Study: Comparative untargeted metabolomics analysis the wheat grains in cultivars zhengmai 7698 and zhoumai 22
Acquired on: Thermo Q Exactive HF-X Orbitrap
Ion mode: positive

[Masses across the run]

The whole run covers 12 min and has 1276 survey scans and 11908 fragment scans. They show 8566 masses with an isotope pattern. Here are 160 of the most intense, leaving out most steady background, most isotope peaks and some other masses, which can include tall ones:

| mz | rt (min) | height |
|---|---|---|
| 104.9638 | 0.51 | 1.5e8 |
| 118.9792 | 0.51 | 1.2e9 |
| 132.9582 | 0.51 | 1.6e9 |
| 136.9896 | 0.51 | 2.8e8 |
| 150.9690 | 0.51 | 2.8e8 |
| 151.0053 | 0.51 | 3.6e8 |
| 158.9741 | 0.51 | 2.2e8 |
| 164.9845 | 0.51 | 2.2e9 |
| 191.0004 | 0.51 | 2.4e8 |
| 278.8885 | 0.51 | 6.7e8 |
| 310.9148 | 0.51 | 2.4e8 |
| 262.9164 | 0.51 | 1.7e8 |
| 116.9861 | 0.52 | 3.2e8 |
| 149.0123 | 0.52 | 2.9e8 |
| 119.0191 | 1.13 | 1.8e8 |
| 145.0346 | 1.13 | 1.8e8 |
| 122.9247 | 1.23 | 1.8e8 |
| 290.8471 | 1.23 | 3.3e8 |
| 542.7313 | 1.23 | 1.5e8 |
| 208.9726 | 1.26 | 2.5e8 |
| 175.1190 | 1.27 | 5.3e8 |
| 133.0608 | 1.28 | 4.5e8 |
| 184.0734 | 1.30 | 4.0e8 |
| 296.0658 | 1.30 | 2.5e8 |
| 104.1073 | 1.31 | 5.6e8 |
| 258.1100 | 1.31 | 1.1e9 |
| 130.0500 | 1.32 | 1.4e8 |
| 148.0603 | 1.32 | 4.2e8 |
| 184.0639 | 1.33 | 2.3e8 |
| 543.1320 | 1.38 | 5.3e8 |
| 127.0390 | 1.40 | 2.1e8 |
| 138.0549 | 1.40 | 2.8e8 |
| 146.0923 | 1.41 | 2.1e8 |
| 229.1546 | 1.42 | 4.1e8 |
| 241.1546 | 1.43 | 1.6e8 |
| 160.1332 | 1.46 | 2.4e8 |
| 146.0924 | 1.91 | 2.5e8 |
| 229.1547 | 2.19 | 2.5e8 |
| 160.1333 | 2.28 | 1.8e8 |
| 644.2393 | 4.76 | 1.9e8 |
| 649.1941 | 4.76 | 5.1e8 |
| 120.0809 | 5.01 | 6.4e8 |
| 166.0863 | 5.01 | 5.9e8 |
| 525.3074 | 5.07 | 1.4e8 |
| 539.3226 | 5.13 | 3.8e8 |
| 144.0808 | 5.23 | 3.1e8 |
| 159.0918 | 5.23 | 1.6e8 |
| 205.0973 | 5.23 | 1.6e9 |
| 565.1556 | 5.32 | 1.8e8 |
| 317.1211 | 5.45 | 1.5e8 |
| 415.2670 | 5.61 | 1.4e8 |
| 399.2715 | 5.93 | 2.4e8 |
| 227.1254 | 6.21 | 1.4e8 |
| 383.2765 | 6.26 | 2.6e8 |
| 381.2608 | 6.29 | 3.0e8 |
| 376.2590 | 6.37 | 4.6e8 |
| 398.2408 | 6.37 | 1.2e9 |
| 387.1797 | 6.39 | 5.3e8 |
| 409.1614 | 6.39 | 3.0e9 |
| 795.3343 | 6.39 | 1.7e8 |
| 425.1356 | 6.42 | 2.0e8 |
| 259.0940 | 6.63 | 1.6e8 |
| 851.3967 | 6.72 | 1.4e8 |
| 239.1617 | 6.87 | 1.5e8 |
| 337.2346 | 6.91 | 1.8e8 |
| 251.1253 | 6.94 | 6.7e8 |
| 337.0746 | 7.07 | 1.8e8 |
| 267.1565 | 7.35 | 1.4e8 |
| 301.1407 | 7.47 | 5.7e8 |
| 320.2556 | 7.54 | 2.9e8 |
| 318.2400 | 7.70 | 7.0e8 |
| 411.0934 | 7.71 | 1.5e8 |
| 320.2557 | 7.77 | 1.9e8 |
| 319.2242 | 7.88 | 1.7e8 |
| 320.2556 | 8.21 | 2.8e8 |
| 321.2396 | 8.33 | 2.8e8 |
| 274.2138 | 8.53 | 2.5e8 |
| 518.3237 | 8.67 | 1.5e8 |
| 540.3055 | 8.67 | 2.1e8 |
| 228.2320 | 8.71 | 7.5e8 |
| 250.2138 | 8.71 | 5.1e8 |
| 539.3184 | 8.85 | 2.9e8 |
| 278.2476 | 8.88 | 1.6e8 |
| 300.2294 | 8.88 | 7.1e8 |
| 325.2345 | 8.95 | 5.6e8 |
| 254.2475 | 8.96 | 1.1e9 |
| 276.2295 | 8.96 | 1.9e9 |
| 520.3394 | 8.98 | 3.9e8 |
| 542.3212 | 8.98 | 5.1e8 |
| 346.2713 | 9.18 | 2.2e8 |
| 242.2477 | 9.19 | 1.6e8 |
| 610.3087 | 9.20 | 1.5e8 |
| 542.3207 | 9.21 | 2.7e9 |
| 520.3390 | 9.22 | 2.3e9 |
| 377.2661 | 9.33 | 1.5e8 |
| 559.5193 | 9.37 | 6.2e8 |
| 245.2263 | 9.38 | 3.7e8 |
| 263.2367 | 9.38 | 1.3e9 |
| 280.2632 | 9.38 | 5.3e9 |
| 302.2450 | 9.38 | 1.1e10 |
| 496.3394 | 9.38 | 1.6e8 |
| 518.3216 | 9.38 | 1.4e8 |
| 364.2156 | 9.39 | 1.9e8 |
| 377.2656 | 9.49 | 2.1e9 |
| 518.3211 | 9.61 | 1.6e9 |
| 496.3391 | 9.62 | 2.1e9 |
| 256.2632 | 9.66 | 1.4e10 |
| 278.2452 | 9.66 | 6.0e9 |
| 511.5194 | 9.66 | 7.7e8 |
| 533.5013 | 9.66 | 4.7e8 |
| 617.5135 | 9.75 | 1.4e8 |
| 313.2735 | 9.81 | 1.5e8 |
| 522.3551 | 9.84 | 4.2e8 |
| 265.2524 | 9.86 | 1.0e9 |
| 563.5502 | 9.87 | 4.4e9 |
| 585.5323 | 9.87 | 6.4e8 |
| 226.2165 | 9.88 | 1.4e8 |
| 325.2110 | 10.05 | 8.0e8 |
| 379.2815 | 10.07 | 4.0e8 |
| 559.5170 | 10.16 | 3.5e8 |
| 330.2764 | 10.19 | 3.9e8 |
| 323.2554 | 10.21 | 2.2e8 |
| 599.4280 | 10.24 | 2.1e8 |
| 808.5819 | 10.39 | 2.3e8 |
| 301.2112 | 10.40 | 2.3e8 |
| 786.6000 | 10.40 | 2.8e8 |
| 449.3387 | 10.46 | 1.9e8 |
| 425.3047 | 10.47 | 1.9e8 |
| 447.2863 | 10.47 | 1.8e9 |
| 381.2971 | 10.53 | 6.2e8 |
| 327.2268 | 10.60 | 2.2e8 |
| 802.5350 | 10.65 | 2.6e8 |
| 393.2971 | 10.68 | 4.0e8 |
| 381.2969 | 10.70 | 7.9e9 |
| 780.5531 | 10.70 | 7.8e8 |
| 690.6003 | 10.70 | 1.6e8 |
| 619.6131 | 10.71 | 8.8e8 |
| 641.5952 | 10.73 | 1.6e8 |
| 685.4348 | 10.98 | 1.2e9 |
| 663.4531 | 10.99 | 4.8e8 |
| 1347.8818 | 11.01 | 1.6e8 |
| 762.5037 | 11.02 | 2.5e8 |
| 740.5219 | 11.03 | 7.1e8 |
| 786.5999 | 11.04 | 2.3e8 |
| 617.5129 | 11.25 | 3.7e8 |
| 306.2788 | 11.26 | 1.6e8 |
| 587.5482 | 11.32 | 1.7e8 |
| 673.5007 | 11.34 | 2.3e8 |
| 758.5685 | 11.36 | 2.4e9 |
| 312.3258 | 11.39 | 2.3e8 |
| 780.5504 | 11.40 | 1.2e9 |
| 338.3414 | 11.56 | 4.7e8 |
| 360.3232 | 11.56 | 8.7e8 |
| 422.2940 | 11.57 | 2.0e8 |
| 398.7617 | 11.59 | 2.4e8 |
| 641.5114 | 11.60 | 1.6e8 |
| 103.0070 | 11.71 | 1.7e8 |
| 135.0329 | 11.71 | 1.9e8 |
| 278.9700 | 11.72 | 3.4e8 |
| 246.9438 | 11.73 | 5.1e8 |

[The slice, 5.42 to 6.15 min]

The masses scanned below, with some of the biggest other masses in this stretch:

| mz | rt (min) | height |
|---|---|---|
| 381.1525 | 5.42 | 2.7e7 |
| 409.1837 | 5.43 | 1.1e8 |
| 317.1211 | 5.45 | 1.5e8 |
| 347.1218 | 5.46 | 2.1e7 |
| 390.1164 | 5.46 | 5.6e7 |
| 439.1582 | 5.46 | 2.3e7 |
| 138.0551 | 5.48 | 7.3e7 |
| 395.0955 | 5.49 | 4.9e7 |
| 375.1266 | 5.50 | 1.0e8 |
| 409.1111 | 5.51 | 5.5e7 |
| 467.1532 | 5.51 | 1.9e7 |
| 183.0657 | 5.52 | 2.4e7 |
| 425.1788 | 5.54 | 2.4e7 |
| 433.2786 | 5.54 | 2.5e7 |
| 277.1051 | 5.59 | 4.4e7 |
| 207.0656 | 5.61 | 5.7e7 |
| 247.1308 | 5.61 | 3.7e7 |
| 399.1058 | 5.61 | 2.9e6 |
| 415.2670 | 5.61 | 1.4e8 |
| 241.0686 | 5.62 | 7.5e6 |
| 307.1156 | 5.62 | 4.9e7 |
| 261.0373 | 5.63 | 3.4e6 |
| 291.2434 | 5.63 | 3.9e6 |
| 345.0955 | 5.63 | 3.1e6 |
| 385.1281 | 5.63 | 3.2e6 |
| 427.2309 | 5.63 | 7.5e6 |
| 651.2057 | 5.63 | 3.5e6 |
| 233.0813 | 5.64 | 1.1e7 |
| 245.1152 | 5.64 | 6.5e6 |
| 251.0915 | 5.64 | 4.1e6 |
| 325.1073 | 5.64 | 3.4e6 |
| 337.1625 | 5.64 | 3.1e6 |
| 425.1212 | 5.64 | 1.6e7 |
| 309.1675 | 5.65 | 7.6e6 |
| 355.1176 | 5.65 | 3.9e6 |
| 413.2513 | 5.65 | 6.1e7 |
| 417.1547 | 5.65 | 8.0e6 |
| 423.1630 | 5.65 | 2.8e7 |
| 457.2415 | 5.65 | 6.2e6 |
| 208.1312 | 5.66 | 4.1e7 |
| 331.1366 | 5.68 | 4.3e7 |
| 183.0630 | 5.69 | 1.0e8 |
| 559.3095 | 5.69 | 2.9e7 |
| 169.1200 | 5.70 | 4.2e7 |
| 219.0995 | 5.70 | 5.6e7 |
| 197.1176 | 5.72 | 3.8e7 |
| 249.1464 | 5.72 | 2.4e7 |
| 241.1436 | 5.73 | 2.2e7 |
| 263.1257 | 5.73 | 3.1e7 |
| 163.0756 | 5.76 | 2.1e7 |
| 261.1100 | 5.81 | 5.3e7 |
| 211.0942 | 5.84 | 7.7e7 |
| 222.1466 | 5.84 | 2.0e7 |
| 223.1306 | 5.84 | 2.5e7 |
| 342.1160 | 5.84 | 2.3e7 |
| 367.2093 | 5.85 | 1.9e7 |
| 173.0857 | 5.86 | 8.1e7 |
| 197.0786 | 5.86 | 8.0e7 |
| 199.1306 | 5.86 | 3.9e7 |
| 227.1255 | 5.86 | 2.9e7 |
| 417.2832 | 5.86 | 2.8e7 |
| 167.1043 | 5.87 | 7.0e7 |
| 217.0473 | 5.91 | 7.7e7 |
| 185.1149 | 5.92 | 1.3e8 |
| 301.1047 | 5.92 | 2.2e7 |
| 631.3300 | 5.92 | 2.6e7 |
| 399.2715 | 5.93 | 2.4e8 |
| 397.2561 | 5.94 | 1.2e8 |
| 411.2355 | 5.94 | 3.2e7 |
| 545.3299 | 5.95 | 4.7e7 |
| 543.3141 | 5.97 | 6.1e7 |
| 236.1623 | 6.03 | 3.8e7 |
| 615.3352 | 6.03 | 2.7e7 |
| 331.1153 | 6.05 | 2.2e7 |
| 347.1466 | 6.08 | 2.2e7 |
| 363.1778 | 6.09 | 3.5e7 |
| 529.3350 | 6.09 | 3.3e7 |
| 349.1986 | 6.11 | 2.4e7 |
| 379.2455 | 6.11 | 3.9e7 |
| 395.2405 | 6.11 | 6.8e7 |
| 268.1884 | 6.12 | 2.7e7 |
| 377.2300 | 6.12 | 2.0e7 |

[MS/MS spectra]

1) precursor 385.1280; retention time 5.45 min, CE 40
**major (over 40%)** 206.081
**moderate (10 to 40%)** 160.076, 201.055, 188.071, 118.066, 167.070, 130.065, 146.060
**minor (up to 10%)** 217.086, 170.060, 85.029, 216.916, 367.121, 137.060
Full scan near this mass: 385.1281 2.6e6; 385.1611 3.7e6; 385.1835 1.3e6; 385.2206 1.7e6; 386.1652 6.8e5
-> Ion formula C21H21O7+; adduct and structure open. This scan alone may not settle the call. Some main peaks are unassigned, so the spectrum may be mixed. The spectrum may be mixed.

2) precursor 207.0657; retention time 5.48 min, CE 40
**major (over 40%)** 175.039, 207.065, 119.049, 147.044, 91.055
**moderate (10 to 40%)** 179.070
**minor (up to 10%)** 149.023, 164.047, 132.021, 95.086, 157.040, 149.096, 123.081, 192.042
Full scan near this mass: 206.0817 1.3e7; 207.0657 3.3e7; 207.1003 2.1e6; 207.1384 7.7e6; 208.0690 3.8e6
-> Ion formula C11H11O4+; adduct and structure open. Likely class: Cinnamic acids and derivatives.
Peak formulas, by exact mass:
- 91.055: C7H7+
- 119.049: C8H7O+
- 123.081: C8H11O+
- 147.044: C9H7O2+
- 149.023: C8H5O3+
- 175.039: C10H7O3+
- 179.070: C10H11O3+
- 207.065: precursor

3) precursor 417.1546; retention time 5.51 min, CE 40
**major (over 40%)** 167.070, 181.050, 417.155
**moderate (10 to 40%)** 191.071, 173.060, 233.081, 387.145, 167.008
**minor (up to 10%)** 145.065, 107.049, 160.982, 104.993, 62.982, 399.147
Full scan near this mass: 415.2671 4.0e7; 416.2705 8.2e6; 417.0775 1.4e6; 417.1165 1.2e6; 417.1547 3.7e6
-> Ion formula C22H25O8+; adduct and structure open. Likely class: Furanoid lignans.
Peak formulas, by exact mass:
- 107.049: C7H7O+
- 145.065: C10H9O+
- 167.070: C9H11O3+
- 173.060: C11H9O2+
- 181.050: C9H9O4+
- 191.071: C11H11O3+
- 233.081: C13H13O4+
- 387.145: C21H23O7+
- 417.155: precursor

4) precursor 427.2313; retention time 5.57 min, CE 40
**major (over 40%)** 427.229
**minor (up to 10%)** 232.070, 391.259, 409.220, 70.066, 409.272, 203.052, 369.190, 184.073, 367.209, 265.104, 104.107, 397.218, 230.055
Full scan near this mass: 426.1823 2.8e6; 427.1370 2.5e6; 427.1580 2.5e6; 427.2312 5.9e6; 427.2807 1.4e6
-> Fragments with one fitting formula: 104.107 C5H14NO+, 70.066 C4H8N+. Often a marker: 104.107 (choline), 70.066 (proline immonium); isomers are possible. The spectrum may be mixed.

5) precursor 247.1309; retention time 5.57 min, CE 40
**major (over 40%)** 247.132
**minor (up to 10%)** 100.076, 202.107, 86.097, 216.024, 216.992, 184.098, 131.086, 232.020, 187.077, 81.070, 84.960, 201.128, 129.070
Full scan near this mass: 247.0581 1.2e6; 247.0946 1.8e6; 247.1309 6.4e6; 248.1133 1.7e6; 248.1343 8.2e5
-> Fragments with one fitting formula: 100.076 C5H10NO+, 86.097 C5H12N+, 81.070 C6H9+. Often a marker: 86.097 (leucine or isoleucine immonium); isomers are possible.

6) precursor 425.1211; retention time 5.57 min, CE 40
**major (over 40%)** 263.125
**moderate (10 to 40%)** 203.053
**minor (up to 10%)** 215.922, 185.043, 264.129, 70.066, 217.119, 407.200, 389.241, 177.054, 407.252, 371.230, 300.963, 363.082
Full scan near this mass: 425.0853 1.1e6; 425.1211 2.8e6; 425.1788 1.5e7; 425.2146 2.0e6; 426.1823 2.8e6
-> Candidate ion formulas, none certain: C13H28N2NaO8P2+ 0.15. The spectrum may be mixed.

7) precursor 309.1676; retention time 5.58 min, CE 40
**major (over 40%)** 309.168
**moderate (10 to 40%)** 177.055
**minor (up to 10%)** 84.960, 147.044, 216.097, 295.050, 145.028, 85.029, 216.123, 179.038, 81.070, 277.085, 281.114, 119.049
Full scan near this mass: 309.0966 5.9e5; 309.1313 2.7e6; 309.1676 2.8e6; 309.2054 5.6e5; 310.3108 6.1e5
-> Ion formula C15H26NaO5+; adduct and structure open. This scan alone may not settle the call. The spectrum may be mixed.

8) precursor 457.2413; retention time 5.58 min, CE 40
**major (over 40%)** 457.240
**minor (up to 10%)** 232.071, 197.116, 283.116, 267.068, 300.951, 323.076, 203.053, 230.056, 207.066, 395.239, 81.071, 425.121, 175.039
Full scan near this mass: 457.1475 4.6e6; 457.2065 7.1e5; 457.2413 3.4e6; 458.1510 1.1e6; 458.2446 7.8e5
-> Fragments with one fitting formula: 81.071 C6H9+. The spectrum may be mixed.

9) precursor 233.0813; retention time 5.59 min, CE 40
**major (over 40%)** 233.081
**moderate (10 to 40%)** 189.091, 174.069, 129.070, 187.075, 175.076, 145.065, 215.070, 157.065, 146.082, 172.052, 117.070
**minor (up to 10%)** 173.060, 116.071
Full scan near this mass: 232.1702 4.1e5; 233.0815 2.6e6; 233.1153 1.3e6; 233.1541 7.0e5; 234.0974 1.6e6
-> Ion formula C13H13O4+; adduct and structure open.
Peak formulas, by exact mass:
- 117.070: C9H9+
- 129.070: C10H9+
- 145.065: C10H9O+
- 157.065: C11H9O+
- 172.052: C11H8O2+•
- 173.060: C11H9O2+
- 174.069: C11H10O2+•
- 175.076: C11H11O2+
- 187.075: C12H11O2+
- 189.091: C12H13O2+
- 215.070: C13H11O3+
- 233.081: precursor

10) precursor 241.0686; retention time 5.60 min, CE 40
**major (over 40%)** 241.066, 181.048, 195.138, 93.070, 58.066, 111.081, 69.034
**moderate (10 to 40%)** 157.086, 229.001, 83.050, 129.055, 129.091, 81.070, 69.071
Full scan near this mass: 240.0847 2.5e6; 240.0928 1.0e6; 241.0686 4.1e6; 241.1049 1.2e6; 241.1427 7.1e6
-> Ion C9H14NaO6+, likely [M+Na]+ of C9H14O6; structure open. This scan alone may not settle the call. The spectrum may be mixed.
Peak formulas, by exact mass:
- 69.034: C4H5O+
- 69.071: C5H9+
- 81.070: C6H9+
- 83.050: C5H7O+
- 93.070: C7H9+
- 111.081: C7H11O+
- 129.055: C6H9O3+
- 129.091: C7H13O2+
- 157.086: C8H13O3+
- 181.048: C7H10NaO4+
- 241.066: precursor

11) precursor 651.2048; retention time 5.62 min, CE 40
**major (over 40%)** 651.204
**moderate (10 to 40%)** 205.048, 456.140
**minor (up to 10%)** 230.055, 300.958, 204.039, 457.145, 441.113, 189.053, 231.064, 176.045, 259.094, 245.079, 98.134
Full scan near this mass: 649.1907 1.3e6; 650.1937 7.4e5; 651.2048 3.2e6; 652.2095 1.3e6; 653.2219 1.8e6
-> Ion C32H36NaO13+, likely [M+Na]+ of C32H36O13; structure open. This scan alone may not settle the call.
Peak formulas, by exact mass:
- 176.045: C8H9NaO3+•
- 189.053: C9H10NaO3+
- 204.039: C9H9NaO4+•
- 205.048: C9H10NaO4+
- 230.055: C11H11NaO4+•
- 231.064: C11H12NaO4+
- 245.079: C12H14NaO4+
- 259.094: C13H16NaO4+
- 456.140: C22H25NaO9+•
- 651.204: precursor

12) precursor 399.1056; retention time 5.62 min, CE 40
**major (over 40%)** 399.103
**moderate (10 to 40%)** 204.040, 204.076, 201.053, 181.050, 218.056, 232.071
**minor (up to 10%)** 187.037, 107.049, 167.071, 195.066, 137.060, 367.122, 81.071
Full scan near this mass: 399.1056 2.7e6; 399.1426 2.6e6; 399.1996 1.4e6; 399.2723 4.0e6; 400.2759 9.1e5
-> Fragments with one fitting formula: 107.049 C7H7O+, 81.071 C6H9+. The spectrum may be mixed.

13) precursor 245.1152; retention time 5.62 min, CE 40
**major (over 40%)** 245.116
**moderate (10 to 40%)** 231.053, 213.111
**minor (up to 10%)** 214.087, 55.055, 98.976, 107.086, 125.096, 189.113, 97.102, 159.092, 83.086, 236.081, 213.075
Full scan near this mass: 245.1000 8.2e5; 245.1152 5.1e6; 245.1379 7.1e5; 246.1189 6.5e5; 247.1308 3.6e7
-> Fragments with one fitting formula: 125.096 C8H13O+, 107.086 C8H11+, 97.102 C7H13+, 83.086 C6H11+, 55.055 C4H7+.

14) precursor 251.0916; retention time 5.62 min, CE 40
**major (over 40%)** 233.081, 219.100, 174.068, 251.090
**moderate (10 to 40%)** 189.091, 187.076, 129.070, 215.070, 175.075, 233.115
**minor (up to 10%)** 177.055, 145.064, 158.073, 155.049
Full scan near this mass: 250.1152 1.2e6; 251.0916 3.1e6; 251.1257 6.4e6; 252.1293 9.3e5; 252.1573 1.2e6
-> Ion C13H15O5+, likely [M+H]+ of C13H14O5; structure open.
Candidates for C13H14O5 [M+H]+, with the chance of each:
- Citrinin, CC1=C2C(=COC(C)C2C)C(=O)C(C(=O)O)=C1O: 0.35
- other: 0.65
Peak formulas, by exact mass:
- 129.070: C10H9+
- 155.049: C11H7O+
- 174.068: C11H10O2+•
- 175.075: C11H11O2+
- 177.055: C10H9O3+
- 187.076: C12H11O2+
- 189.091: C12H13O2+
- 215.070: C13H11O3+
- 233.081: C13H13O4+
- 251.090: precursor

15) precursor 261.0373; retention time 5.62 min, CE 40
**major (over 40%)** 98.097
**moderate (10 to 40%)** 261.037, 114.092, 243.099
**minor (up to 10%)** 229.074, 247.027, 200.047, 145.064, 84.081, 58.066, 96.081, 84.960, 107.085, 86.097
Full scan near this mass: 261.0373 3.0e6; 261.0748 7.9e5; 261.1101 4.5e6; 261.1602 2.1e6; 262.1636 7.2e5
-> Not annotated. The spectrum may be mixed.

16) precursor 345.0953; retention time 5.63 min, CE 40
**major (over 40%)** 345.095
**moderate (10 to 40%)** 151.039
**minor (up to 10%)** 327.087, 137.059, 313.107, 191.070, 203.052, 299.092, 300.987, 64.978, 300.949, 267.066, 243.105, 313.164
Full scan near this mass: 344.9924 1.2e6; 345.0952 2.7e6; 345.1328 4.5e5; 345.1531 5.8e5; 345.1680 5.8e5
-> Ion formula probably C16H18NaO7+. This ion alone may not settle the call. The spectrum may be mixed.

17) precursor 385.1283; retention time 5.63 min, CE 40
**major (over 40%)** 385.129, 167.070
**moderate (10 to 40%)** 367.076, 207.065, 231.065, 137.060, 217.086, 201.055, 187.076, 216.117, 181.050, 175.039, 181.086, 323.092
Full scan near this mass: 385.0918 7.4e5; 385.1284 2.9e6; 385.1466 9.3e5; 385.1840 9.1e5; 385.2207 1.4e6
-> Ion formula C21H21O7+; adduct and structure open.
Peak formulas, by exact mass:
- 137.060: C8H9O2+
- 167.070: C9H11O3+
- 175.039: C10H7O3+
- 181.050: C9H9O4+
- 181.086: C10H13O3+
- 187.076: C12H11O2+
- 201.055: C12H9O3+
- 207.065: C11H11O4+
- 217.086: C13H13O3+
- 231.065: C13H11O4+
- 323.092: C19H15O5+
- 385.129: precursor

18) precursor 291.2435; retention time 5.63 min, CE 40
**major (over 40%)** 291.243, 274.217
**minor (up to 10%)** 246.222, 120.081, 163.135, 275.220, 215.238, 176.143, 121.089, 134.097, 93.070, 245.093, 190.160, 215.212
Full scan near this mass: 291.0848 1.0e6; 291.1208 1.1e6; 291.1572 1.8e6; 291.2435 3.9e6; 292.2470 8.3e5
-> Ion C18H31N2O+, likely [M+H]+ of C18H30N2O; structure open. Likely class: Pyridines and derivatives. The spectrum may be mixed.
Peak formulas, by exact mass:
- 120.081: C8H10N+
- 134.097: C9H12N+
- 163.135: C11H17N+•
- 176.143: C12H18N+
- 246.222: C17H28N+
- 274.217: C18H28NO+
- 291.243: precursor

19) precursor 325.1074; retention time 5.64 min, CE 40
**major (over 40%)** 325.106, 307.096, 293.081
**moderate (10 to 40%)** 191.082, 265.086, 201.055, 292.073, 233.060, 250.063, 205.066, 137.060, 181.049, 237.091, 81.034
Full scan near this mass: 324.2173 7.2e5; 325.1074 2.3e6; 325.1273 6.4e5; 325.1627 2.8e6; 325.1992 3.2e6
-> Ion formula C19H17O5+; adduct and structure open. The spectrum may be mixed.
Candidates, with the chance of each:
- COc1cc(-c2cc3cc(C=CC=O)cc(OC)c3o2)ccc1O as [M+H]+: 0.10
- Decarboxylated 8,5'-diferulic acid, COc1cc(C=Cc2cc(C=CC(=O)O)cc(OC)c2O)ccc1O as [M+H-H2O]+: 0.05
- other: 0.85
Peak formulas, by exact mass:
- 81.034: C5H5O+
- 137.060: C8H9O2+
- 181.049: C9H9O4+
- 201.055: C12H9O3+
- 205.066: C15H9O+
- 233.060: C16H9O2+
- 237.091: C16H13O2+
- 250.063: C16H10O3+•
- 265.086: C17H13O3+
- 292.073: C18H12O4+•
- 293.081: C18H13O4+
- 325.106: precursor

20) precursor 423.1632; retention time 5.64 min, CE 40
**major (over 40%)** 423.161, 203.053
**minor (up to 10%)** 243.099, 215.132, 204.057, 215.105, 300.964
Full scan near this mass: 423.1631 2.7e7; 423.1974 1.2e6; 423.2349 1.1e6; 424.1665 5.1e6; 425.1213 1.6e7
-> Ion C19H28NaO9+, likely [M+Na]+ of C19H28O9; structure open.
Peak formulas, by exact mass:
- 203.053: C6H12NaO6+
- 243.099: C13H16NaO3+
- 423.161: precursor

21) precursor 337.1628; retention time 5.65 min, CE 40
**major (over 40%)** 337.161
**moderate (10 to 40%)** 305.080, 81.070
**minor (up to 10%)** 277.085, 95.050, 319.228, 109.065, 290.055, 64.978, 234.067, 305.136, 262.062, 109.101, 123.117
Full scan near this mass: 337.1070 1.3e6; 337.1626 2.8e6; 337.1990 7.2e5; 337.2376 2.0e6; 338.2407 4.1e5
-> Losses from the precursor: CH4O to 305.136. Fragments with one fitting formula: 123.117 C9H15+, 109.101 C8H13+, 109.065 C7H9O+, 95.050 C6H7O+, 81.070 C6H9+. The spectrum may be mixed.

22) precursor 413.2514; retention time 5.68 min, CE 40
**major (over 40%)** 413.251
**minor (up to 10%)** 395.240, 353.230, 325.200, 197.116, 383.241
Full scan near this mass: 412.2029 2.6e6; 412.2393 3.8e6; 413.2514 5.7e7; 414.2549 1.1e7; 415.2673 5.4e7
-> Ion C20H38NaO7+, likely [M+Na]+ of C20H38O7; structure open.
Peak formulas, by exact mass:
- 197.116: C9H18NaO3+
- 325.200: C16H30NaO5+
- 353.230: C18H34NaO5+
- 383.241: C19H36NaO6+
- 395.240: C20H36NaO6+
- 413.251: precursor

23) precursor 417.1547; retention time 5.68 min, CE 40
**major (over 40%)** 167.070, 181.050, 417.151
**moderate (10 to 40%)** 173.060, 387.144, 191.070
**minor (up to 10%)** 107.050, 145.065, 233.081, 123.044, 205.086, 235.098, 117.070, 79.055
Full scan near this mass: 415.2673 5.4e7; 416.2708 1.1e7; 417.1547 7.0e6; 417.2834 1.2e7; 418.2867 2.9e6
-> Ion formula C22H25O8+; adduct and structure open. Likely class: Furanoid lignans.
Candidates for C22H26O9 [M+H-H2O]+, with the chance of each:
- Ciwujiatone, COc1cc(C(=O)C2COC(c3cc(OC)c(O)c(OC)c3)C2CO)cc(OC)c1O: 0.34
- other: 0.66
Peak formulas, by exact mass:
- 107.050: C7H7O+
- 123.044: C7H7O2+
- 145.065: C10H9O+
- 167.070: C9H11O3+
- 173.060: C11H9O2+
- 181.050: C9H9O4+
- 191.070: C11H11O3+
- 233.081: C13H13O4+
- 387.144: C21H23O7+
- 417.151: precursor

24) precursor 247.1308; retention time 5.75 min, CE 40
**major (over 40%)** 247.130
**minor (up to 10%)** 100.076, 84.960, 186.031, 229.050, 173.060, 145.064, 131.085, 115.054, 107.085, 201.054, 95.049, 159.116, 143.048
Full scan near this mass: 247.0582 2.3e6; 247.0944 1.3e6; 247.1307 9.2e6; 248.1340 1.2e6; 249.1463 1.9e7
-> Fragments with one fitting formula: 107.085 C8H11+, 100.076 C5H10NO+.

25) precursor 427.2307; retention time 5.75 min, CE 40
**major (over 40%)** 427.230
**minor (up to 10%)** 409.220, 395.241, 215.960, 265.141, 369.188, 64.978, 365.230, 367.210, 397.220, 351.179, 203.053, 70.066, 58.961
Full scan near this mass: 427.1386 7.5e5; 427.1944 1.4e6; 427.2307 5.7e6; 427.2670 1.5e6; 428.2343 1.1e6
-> Losses from the precursor: H2O to 409.220, CH2O to 397.220, C2H4O2 to 367.210. Fragments with one fitting formula: 70.066 C4H8N+. Often a marker: 70.066 (proline immonium); isomers are possible.

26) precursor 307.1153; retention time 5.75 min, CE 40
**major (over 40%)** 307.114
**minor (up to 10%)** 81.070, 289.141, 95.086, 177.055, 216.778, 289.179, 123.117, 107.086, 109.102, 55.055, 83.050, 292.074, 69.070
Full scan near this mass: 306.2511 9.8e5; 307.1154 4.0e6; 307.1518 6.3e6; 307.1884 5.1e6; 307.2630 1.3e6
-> Fragments with one fitting formula: 123.117 C9H15+, 109.102 C8H13+, 107.086 C8H11+, 95.086 C7H11+, 83.050 C5H7O+, 81.070 C6H9+, 69.070 C5H9+, 55.055 C4H7+. The spectrum may be mixed.

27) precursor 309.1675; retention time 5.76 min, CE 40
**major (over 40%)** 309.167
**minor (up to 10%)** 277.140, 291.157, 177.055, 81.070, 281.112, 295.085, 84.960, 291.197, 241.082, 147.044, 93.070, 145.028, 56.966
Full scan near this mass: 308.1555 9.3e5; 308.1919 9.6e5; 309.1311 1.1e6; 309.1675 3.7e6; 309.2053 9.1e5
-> Ion C15H26NaO5+, likely [M+Na]+ of C15H26O5; structure open.
Peak formulas, by exact mass:
- 81.070: C6H9+
- 93.070: C7H9+
- 147.044: C9H7O2+
- 291.157: C15H24NaO4+
- 309.167: precursor

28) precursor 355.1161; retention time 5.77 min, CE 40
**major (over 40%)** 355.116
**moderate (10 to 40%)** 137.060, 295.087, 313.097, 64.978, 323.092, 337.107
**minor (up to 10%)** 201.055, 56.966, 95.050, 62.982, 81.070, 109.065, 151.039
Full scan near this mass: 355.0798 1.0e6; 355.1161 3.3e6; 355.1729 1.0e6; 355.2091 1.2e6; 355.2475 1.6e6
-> Ion formula probably C18H20NaO6+. This scan alone may not settle the call. The spectrum may be mixed.

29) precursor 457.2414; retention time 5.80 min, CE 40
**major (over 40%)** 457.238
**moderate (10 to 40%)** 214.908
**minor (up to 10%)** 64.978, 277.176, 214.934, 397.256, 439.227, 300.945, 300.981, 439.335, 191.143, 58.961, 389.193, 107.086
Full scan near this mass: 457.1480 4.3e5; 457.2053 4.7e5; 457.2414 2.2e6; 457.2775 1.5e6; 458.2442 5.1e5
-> Fragments with one fitting formula: 107.086 C8H11+. The spectrum may be mixed.

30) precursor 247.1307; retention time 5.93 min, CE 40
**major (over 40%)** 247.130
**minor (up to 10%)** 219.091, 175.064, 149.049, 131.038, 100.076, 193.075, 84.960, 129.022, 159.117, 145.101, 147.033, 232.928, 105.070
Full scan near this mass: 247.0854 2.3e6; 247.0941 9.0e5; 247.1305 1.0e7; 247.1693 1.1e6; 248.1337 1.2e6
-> Ion C13H20NaO3+, likely [M+Na]+ of C13H20O3; structure open.

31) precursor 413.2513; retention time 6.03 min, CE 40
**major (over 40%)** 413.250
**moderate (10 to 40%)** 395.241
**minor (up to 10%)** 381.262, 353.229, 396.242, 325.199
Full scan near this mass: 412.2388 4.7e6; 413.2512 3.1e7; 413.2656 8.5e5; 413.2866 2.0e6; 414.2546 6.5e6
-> Ion C20H38NaO7+, likely [M+Na]+ of C20H38O7; structure open.
Peak formulas, by exact mass:
- 325.199: C16H30NaO5+
- 395.241: C20H36NaO6+
- 413.250: precursor

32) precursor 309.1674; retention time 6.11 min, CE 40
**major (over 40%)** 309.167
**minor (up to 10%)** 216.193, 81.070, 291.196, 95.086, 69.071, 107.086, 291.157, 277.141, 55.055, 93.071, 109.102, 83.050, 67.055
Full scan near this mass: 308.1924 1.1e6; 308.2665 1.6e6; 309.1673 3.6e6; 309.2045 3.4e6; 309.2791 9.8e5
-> Ion C15H26NaO5+, likely [M+Na]+ of C15H26O5; structure open. This scan alone may not settle the call. The spectrum may be mixed.
Peak formulas, by exact mass:
- 55.055: C4H7+
- 67.055: C5H7+
- 69.071: C5H9+
- 81.070: C6H9+
- 83.050: C5H7O+
- 93.071: C7H9+
- 95.086: C7H11+
- 107.086: C8H11+
- 109.102: C8H13+
- 277.141: C14H22NaO4+
- 291.157: C15H24NaO4+
- 309.167: precursor

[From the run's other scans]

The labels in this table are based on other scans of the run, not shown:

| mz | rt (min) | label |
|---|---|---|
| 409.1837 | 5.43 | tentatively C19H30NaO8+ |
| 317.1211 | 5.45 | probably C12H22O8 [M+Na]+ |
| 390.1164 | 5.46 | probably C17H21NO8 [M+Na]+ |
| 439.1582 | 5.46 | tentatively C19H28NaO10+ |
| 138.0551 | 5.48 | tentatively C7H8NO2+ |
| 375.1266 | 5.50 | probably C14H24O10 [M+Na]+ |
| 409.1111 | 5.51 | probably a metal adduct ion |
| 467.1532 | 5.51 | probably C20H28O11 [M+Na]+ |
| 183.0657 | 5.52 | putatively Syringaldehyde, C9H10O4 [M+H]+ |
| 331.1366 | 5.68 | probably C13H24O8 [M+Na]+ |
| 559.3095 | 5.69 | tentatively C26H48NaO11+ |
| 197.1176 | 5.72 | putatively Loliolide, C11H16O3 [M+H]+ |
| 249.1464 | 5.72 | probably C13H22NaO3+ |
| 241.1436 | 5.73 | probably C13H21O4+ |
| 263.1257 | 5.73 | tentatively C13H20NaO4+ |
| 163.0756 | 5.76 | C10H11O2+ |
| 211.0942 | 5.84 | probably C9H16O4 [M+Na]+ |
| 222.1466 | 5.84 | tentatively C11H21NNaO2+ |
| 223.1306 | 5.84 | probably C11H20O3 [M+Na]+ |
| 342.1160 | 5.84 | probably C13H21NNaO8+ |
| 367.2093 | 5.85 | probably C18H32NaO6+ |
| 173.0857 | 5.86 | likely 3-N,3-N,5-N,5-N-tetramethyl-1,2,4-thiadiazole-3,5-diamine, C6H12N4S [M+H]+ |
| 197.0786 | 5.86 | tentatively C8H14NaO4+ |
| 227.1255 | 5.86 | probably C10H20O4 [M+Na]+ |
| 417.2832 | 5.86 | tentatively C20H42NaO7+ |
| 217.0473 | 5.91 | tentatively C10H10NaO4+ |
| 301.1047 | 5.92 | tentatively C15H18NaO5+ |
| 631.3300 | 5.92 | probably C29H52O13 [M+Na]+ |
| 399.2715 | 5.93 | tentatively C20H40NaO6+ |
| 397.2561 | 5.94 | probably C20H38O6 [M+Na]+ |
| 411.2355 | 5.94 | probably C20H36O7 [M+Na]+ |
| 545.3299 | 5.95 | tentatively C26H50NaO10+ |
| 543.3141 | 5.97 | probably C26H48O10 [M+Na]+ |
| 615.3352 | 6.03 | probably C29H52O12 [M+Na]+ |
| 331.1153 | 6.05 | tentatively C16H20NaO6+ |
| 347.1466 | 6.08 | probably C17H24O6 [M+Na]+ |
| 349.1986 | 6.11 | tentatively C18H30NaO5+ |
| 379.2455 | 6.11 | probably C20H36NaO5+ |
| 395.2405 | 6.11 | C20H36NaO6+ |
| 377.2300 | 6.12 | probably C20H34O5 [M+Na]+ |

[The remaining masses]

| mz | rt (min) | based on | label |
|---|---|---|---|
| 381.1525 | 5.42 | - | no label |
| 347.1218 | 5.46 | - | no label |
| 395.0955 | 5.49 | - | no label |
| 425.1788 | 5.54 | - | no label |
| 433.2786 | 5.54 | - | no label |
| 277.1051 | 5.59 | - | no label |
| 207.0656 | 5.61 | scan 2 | C11H11O4+ |
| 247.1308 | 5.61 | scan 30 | probably C13H20O3 [M+Na]+ |
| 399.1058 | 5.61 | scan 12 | no label |
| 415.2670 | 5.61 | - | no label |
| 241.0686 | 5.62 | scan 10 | probably C9H14O6 [M+Na]+ (the spectrum may be mixed) |
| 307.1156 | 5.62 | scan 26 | no label |
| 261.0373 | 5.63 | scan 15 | no label |
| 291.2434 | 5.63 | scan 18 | probably C18H30N2O [M+H]+ (the spectrum may be mixed) |
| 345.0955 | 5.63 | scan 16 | tentatively C16H18NaO7+ (the spectrum may be mixed) |
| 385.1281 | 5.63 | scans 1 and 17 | probably C21H21O7+ (the spectrum may be mixed) |
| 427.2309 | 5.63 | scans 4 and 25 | no label |
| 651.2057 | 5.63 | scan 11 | probably C32H36O13 [M+Na]+ |
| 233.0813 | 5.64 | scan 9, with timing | probably [M+H-H2O]+ of the molecule that gives 251.0915 (C13H14O5) |
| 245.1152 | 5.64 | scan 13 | no label |
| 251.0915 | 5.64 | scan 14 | probably C13H14O5 [M+H]+ |
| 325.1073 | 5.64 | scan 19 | C19H17O5+ (the spectrum may be mixed) |
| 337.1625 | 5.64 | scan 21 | no label |
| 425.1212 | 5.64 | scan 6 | no label |
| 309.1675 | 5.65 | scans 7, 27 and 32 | probably C15H26O5 [M+Na]+ |
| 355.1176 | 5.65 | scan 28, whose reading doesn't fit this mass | no label |
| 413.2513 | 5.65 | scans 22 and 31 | probably C20H38O7 [M+Na]+ |
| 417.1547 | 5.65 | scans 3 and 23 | C22H25O8+ |
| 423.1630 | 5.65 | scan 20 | probably C19H28O9 [M+Na]+ |
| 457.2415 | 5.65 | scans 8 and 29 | no label |
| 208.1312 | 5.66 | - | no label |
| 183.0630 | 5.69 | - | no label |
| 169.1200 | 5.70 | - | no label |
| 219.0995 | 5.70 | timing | probably [M+Na]+ of the molecule that gives 197.1176 (putatively Loliolide) |
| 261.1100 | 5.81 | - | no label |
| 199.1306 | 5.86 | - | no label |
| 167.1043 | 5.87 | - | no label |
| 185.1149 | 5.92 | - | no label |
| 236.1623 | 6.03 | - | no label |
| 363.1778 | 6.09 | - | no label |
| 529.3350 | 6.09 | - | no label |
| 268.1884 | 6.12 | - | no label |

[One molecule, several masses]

- At 5.64 min, 2 masses probably come from one molecule, C13H14O5: 251.0915 [M+H]+ and 233.0813 [M+H-H2O]+.
- At 5.72 min, 2 masses probably come from one molecule, putatively Loliolide (C11H16O3): 197.1176 [M+H]+ and 219.0995 [M+Na]+.